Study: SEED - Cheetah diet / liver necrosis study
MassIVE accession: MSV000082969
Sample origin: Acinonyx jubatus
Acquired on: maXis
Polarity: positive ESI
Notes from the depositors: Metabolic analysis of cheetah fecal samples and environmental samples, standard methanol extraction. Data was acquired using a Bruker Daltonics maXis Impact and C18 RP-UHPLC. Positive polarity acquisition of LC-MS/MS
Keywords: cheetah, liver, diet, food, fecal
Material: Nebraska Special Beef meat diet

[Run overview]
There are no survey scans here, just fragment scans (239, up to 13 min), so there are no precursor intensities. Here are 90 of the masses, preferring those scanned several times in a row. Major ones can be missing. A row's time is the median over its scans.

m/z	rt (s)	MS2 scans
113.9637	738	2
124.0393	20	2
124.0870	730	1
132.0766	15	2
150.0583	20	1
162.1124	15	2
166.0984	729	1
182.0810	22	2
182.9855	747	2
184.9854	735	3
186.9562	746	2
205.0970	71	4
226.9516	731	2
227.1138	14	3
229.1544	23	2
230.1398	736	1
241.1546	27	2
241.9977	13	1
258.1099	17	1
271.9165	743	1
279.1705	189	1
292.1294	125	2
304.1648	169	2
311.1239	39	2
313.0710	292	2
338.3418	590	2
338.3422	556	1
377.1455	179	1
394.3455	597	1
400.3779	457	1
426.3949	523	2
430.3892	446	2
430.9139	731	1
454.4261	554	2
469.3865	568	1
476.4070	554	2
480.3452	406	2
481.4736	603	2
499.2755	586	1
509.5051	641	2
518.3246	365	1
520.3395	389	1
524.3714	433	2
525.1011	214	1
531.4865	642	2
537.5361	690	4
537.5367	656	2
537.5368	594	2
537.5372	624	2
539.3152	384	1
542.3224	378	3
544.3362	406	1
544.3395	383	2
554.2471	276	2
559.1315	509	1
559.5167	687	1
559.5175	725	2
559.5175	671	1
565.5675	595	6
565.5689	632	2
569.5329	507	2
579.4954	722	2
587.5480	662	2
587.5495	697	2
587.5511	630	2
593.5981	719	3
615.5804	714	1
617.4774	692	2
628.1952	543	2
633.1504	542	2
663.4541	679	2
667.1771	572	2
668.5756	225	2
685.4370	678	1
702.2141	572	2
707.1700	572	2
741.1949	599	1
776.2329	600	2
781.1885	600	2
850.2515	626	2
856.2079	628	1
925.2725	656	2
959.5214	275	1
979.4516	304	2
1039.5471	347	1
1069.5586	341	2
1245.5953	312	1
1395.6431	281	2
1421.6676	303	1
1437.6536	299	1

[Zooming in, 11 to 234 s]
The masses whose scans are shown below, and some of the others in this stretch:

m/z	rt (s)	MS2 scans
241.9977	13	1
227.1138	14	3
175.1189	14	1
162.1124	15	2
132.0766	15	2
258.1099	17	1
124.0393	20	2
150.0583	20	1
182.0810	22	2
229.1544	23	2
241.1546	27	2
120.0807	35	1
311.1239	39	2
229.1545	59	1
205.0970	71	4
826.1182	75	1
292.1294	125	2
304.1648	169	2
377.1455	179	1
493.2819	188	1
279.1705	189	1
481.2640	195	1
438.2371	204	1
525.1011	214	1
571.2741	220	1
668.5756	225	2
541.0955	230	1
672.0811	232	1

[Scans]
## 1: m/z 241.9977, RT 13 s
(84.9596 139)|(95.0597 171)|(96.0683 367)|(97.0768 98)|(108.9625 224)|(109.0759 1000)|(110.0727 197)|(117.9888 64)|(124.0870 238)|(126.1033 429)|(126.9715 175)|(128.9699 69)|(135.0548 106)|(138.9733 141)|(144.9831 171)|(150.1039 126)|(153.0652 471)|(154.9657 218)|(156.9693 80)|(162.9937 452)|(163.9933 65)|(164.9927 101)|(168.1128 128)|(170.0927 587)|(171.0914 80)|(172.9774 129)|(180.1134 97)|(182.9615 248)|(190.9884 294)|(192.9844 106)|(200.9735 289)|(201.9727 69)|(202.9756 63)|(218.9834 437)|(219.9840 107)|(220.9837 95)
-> Formula: undetermined. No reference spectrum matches.

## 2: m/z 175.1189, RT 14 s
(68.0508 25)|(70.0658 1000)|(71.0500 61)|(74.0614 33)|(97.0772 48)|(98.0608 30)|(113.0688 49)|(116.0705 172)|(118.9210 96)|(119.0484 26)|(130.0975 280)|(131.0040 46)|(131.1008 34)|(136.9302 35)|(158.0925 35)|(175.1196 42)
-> [M+H]+ of C6H14N4O2, probably Arginine, NC(N)=NCCCC(N)C(=O)O. Likely class: Carboxylic acids and derivatives.
Structure candidates for C6H14N4O2 [M+H]+, most likely first: Arginine, NC(N)=NCCCC(N)C(=O)O, p=0.82; something else, p=0.18
Fragment ions: 70.0658 = C4H8N+ (C2H7N3O2 lost); 71.0500 = C4H7O+ (C2H8N4O lost); 116.0705 = C5H10NO2+ (CH5N3 lost); 130.0975 = C5H12N3O+ (CH3NO lost); 175.1196 = precursor

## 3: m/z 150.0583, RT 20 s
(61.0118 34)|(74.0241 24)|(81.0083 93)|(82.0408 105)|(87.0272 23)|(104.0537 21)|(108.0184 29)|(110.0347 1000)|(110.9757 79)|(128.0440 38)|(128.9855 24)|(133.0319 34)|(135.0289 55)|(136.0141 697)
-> Ion formula probably C5H12NO2S+. Some main peaks are unassigned, so the spectrum may be mixed.

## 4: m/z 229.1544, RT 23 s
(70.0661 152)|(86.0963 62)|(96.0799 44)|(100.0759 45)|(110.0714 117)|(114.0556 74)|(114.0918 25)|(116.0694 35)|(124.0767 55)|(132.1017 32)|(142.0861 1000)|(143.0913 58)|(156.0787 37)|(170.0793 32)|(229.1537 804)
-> Tentatively Tmap, CC(C(=O)N1CCCC1C(=O)[O-])[N+](C)(C)C (C11H21N2O3, [M]+).
Structure candidates, most likely first: Tmap, CC(C(=O)N1CCCC1C(=O)[O-])[N+](C)(C)C as [M]+, p=0.66; C[N+](C)(C)CCC(=O)N1CCCC1C(=O)O as [M]+ (in silico), p=0.03; something else, p=0.31
Fragment ions: 86.0963 = C5H12N+ (C6H9NO3 lost); 96.0799 = C6H10N+ (C5H11NO3 lost); 100.0759 = C5H10NO+ (C6H11NO2 lost); 114.0556 = C5H8NO2+ (C6H13NO lost); 142.0861 = C7H12NO2+ (C4H9NO lost); 229.1537 = precursor

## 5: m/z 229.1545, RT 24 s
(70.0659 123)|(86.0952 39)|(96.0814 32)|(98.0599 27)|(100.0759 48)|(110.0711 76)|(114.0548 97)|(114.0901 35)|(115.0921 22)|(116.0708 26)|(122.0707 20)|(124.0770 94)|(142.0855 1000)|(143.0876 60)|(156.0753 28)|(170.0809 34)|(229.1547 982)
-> Tentatively Tmap, CC(C(=O)N1CCCC1C(=O)[O-])[N+](C)(C)C (C11H21N2O3, [M]+).
Structure candidates, most likely first: Tmap, CC(C(=O)N1CCCC1C(=O)[O-])[N+](C)(C)C as [M]+, p=0.67; C[N+](C)(C)CCC(=O)N1CCCC1C(=O)O as [M]+ (in silico), p=0.03; something else, p=0.30
Fragment ions: 70.0659 = C4H8N+ (C7H13NO3 lost); 100.0759 = C5H10NO+ (C6H11NO2 lost); 114.0548 = C5H8NO2+ (C6H13NO lost); 142.0855 = C7H12NO2+ (C4H9NO lost); 229.1547 = precursor

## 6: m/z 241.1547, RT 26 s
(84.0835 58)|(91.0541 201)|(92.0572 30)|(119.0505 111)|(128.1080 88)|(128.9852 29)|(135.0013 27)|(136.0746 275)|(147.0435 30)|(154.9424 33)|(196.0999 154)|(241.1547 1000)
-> Composition C12H21N2O3+; not identified further. A better scan would help confirm this.

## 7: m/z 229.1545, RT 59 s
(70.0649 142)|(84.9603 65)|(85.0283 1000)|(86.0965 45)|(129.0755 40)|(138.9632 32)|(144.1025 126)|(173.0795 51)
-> Composition C11H21N2O3+; not identified further. A better scan would help confirm this.
Fragment ions: 70.0649 = C4H8N+ (C7H13NO3 lost); 85.0283 = C4H5O2+ (C7H16N2O lost); 86.0965 = C5H12N+ (C6H9NO3 lost); 144.1025 = C7H14NO2+ (C4H7NO lost)

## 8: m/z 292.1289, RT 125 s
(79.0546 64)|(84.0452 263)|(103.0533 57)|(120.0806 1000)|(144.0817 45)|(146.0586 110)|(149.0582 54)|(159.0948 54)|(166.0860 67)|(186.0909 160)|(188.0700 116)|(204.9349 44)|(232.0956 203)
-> Ion formula probably C14H18N3O4+. A better scan would help confirm this.
Structure candidates for C14H17N3O4 [M+H]+, most likely first: NC(CO)C(=O)NC(Cc1c[nH]c2ccccc12)C(=O)O, p=0.35; something else, p=0.65
Fragment ions: 79.0546 = C6H7+; 84.0452 = C4H6NO+; 103.0533 = C8H7+ (C6H11N3O4 lost); 120.0806 = C8H10N+ (C6H8N2O4 lost); 166.0860 = C9H12NO2+ (C5H6N2O2 lost); 186.0909 = C12H12NO+ (C2H6N2O3 lost); 188.0700 = C11H10NO2+ (C3H8N2O2 lost)

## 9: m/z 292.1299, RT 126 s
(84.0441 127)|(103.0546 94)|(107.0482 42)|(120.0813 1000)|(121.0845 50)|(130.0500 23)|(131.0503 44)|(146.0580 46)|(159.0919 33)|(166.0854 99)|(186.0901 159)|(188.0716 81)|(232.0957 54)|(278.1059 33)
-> Small ions: 120.0813 C8H10N+, 103.0546 C8H7+, 84.0441 C4H6NO+. Ranked ion formulas (unconfirmed): C14H18N3O4+ 0.14. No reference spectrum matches.

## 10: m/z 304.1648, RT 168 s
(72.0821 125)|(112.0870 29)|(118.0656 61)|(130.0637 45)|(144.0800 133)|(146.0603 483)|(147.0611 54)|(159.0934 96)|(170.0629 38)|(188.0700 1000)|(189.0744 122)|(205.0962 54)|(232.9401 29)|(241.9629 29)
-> Tentatively Val-trp, CC(C)C(N)C(=O)NC(Cc1c[nH]c2ccccc12)C(=O)O or a related isomer (C16H21N3O3, [M+H]+).
Fragment ions: 118.0656 = C8H8N+ (C8H14N2O3 lost); 144.0800 = C10H10N+ (C6H12N2O3 lost); 146.0603 = C9H8NO+ (C7H14N2O2 lost); 188.0700 = C11H10NO2+ (C5H12N2O lost); 205.0962 = C11H13N2O2+ (C5H9NO lost)

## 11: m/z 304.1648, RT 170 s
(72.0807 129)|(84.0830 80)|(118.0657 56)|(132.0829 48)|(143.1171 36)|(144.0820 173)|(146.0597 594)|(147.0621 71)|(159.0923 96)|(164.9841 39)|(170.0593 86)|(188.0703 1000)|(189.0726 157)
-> Tentatively Val-trp, CC(C)C(N)C(=O)NC(Cc1c[nH]c2ccccc12)C(=O)O or a related isomer (C16H21N3O3, [M+H]+).
Fragment ions: 72.0807 = C4H10N+; 118.0657 = C8H8N+ (C8H14N2O3 lost); 146.0597 = C9H8NO+ (C7H14N2O2 lost); 159.0923 = C10H11N2+ (C6H11NO3 lost); 170.0593 = C11H8NO+ (C5H14N2O2 lost); 188.0703 = C11H10NO2+ (C5H12N2O lost)

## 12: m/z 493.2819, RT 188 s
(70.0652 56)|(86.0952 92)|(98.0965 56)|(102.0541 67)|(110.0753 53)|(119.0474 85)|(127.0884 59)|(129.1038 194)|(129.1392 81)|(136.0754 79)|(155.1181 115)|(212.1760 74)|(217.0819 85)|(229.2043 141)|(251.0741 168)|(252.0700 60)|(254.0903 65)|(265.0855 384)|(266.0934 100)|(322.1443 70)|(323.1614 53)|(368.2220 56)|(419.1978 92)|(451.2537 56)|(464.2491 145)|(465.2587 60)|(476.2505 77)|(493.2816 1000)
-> Ion C28H37N4O4+, likely [M+H]+ of C28H36N4O4; structure open. A better scan would help confirm this.
Structure candidates for C28H36N4O4 [M+H]+, most likely first: O=C1C2c3cc(ccc3OC2c2ccc(O)cc2)C2CC(O)=NCCCN1CCCCNCCCN2, p=0.22; O=C1CC2NCCCNCCCCN(CCCN1)C(=O)C=Cc1ccc(O)c(c1)Oc1ccc2cc1, p=0.12; O=C1CC2NCCCNCCCCN(CCCN1)C(=O)C1c3c(cccc32)OC1c1ccc(O)cc1, p=0.12; something else, p=0.54
Fragment ions: 70.0652 = C4H8N+; 98.0965 = C6H12N+; 102.0541 = C4H8NO2+; 119.0474 = C6H5N3+•; 129.1392 = C7H17N2+; 136.0754 = C8H10NO+; 155.1181 = C8H15N2O+; 212.1760 = C11H22N3O+; 265.0855 = C17H13O3+; 322.1443 = C20H20NO3+ (C8H17N3O lost); 323.1614 = C19H21N3O2+•; 368.2220 = C23H30NO3+ (C5H7N3O lost); 419.1978 = C25H27N2O4+ (C3H10N2 lost); 493.2816 = precursor

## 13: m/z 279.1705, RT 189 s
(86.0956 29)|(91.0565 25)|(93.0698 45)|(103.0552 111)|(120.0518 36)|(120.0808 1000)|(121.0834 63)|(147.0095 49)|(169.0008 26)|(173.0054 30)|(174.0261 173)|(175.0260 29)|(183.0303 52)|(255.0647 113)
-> Tentatively H-Ile-Phe, CCC(C)C(N)C(=O)NC(Cc1ccccc1)C(=O)O or a related isomer (C15H22N2O3, [M+H]+). A better scan would help confirm this.
Structure candidates for C15H22N2O3 [M+H]+, most likely first: H-Ile-Phe, CCC(C)C(N)C(=O)NC(Cc1ccccc1)C(=O)O, p=0.26; H-Leu-Phe-OH, CC(C)CC(N)C(=O)NC(Cc1ccccc1)C(=O)O, p=0.16; something else, p=0.58
Fragment ions: 93.0698 = C7H9+ (C8H14N2O3 lost); 120.0808 = C8H10N+ (C7H13NO3 lost)

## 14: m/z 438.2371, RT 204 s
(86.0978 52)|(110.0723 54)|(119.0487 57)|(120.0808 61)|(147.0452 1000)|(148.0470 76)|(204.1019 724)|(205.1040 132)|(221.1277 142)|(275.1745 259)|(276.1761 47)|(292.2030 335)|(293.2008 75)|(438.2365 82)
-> [M+H]+ of C25H31N3O4, probably Dicoumaroyl Spermidine, O=C(C=Cc1ccc(O)cc1)NCCCCNCCCNC(=O)C=Cc1ccc(O)cc1.
Structure candidates for C25H31N3O4 [M+H]+, most likely first: Dicoumaroyl Spermidine, O=C(C=Cc1ccc(O)cc1)NCCCCNCCCNC(=O)C=Cc1ccc(O)cc1, p=0.78; O=C1CC(c2ccc(O)cc2)NCCCN(C(=O)C=Cc2ccc(O)cc2)CCCCN1, p=0.07; something else, p=0.15
Fragment ions: 119.0487 = C8H7O+; 120.0808 = C8H10N+; 204.1019 = C12H14NO2+; 221.1277 = C12H17N2O2+; 275.1745 = C16H23N2O2+ (C9H9NO2 lost); 293.2008 = C20H25N2+ (C5H7NO4 lost); 438.2365 = precursor

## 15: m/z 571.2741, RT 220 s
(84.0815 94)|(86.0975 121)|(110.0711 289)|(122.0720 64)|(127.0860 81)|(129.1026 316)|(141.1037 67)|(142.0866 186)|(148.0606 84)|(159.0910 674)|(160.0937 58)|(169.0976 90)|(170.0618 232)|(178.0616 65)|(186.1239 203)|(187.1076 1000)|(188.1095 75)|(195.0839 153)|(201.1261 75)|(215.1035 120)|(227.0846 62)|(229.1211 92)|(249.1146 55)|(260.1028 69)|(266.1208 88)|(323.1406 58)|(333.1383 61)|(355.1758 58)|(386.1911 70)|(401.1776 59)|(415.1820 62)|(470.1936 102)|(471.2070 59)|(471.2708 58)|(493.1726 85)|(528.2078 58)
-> Small ions: 159.0910 C10H11N2+, 148.0606 C5H10NO4+, 142.0866 C7H12NO2+, 129.1026 C6H13N2O+, 110.0711 C5H8N3+. Formula: undetermined. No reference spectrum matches.

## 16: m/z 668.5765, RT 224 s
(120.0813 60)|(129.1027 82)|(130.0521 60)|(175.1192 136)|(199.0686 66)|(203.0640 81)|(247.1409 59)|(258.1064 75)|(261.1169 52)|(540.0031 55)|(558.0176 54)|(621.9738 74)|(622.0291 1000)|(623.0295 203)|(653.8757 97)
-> Small ions: 129.1027 C6H13N2O+, 120.0813 C8H10N+. Formula: undetermined. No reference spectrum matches.

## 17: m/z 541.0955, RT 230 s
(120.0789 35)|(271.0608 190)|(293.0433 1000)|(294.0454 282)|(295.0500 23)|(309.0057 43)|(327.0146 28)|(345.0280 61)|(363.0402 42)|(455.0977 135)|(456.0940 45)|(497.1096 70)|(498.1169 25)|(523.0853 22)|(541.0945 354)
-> [M+Na]+ of C24H22O13; probably Malonylgenistin, O=C(O)CC(=O)OCC1OC(Oc2cc(O)c3c(=O)c(-c4ccc(O)cc4)coc3c2)C(O)C(O)C1O or a near isomer.
Structure candidates for C24H22O13 [M+Na]+, most likely first: Malonylgenistin, O=C(O)CC(=O)OCC1OC(Oc2cc(O)c3c(=O)c(-c4ccc(O)cc4)coc3c2)C(O)C(O)C1O, p=0.23; O=C(O)CC(=O)OCC1OC(Oc2cc(O)c3c(=O)cc(-c4ccc(O)cc4)oc3c2)C(O)C(O)C1O, p=0.16; something else, p=0.61
Fragment ions: 271.0608 = C15H11O5+; 293.0433 = C17H9O5+; 309.0057 = C7H10NaO12+; 455.0977 = C23H19O10+ (CH3NaO3 lost); 541.0945 = precursor

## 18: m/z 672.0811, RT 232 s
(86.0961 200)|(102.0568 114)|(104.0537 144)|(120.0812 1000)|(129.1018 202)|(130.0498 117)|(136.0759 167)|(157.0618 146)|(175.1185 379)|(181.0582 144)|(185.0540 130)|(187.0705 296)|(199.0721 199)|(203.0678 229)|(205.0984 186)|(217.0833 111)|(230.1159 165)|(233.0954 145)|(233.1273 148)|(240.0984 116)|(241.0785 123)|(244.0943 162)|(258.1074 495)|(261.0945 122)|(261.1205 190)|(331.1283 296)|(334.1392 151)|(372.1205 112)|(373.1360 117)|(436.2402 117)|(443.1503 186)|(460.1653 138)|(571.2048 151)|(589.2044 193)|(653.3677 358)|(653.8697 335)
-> Small ions: 136.0759 C8H10NO+, 130.0498 C5H8NO3+, 120.0812 C8H10N+, 86.0961 C5H12N+. Formula: undetermined. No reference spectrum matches.

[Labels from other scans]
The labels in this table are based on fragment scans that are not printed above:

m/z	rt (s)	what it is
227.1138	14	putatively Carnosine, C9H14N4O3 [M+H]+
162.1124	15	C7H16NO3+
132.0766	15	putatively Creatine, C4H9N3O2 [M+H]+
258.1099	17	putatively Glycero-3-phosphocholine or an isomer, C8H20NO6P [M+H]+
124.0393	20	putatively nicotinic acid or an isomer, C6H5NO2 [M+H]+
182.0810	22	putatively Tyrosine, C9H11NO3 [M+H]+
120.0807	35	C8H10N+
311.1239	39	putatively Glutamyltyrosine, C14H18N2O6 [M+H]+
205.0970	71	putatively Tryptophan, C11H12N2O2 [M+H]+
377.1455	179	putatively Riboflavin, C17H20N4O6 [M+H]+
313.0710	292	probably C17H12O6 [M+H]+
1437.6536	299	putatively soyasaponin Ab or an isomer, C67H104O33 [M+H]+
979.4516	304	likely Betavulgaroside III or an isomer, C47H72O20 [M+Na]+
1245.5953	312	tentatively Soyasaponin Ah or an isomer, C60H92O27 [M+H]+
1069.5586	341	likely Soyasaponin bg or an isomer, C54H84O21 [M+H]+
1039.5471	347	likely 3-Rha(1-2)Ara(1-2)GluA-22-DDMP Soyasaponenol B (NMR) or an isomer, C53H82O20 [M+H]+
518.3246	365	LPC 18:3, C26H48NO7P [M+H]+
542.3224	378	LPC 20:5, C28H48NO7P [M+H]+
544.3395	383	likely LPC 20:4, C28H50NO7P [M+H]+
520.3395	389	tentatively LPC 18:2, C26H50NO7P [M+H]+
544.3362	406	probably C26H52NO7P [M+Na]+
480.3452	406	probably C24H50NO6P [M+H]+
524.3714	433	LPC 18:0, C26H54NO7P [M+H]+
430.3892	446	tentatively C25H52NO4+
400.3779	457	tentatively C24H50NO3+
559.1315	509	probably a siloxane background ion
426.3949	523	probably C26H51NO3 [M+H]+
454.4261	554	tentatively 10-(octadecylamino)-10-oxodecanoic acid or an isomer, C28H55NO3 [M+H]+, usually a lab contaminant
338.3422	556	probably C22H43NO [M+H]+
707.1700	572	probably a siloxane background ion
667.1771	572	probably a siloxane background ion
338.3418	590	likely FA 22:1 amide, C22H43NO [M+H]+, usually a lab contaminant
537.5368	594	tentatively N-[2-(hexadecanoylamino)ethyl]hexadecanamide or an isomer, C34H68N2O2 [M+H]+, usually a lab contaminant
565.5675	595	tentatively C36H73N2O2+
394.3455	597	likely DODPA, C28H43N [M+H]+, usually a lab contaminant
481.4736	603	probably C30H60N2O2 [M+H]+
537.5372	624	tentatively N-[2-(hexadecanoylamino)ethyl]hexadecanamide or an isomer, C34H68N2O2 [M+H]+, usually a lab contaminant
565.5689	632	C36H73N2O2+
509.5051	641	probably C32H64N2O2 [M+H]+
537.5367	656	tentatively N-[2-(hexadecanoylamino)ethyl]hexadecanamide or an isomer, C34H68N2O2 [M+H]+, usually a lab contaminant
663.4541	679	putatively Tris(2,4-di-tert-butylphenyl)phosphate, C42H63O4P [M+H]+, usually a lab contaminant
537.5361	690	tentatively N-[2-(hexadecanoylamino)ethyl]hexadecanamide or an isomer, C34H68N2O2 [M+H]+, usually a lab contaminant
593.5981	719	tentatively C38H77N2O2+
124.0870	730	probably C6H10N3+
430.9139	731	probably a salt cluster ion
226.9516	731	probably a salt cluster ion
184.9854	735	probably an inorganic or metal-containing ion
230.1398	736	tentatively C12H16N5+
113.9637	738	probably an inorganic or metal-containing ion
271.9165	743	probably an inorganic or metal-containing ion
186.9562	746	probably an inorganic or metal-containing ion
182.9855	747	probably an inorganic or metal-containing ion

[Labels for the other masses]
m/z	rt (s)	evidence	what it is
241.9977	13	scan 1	unknown
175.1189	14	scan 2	likely Arginine, C6H14N4O2 [M+H]+
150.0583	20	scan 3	tentatively C5H12NO2S+ (the spectrum may be mixed)
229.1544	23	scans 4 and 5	tentatively Tmap, C11H21N2O3 [M]+
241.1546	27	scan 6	probably C12H21N2O3+
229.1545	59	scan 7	probably C11H21N2O3+
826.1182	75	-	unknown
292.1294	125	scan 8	tentatively C14H18N3O4+
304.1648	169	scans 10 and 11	tentatively Val-trp or an isomer, C16H21N3O3 [M+H]+
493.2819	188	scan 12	probably C28H36N4O4 [M+H]+
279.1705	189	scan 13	tentatively H-Ile-Phe or an isomer, C15H22N2O3 [M+H]+
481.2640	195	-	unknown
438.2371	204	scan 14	likely Dicoumaroyl Spermidine, C25H31N3O4 [M+H]+
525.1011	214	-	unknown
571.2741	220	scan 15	unknown
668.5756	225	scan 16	unknown
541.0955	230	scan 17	likely Malonylgenistin or an isomer, C24H22O13 [M+Na]+
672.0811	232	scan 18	unknown
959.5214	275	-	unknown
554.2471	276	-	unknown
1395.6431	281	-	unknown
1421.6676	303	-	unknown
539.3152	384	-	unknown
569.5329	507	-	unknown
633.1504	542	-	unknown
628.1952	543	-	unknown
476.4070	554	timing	probably [M+Na]+ of the molecule that gives 454.4261 (tentatively 10-(octadecylamino)-10-oxodecanoic acid or an isomer), usually a lab contaminant
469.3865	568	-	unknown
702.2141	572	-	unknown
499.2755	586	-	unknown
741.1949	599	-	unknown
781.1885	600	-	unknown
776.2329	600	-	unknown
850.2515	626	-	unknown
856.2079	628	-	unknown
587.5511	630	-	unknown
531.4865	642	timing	probably [M+Na]+ of the molecule that gives 509.5051 (C32H64N2O2)
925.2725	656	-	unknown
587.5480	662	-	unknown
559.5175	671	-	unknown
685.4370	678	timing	probably [M+Na]+ of the molecule that gives 663.4541 (putatively Tris(2,4-di-tert-butylphenyl)phosphate), usually a lab contaminant
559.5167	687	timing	probably [M+Na]+ of the molecule that gives 537.5361 (tentatively N-[2-(hexadecanoylamino)ethyl]hexadecanamide or an isomer), usually a lab contaminant
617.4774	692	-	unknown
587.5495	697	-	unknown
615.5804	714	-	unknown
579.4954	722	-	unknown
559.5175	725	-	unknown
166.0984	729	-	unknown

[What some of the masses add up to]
- At 554 s, 2 masses probably come from one molecule, tentatively 10-(octadecylamino)-10-oxodecanoic acid or an isomer (C28H55NO3), usually a lab contaminant: 454.4261 [M+H]+ and 476.4070 [M+Na]+.
- At 641 s, 2 masses probably come from one molecule, C32H64N2O2: 509.5051 [M+H]+ and 531.4865 [M+Na]+.
- At 679 s, 2 masses probably come from one molecule, putatively Tris(2,4-di-tert-butylphenyl)phosphate (C42H63O4P), usually a lab contaminant: 663.4541 [M+H]+ and 685.4370 [M+Na]+.
- At 690 s, 2 masses probably come from one molecule, tentatively N-[2-(hexadecanoylamino)ethyl]hexadecanamide or an isomer (C34H68N2O2), usually a lab contaminant: 537.5361 [M+H]+ and 559.5167 [M+Na]+.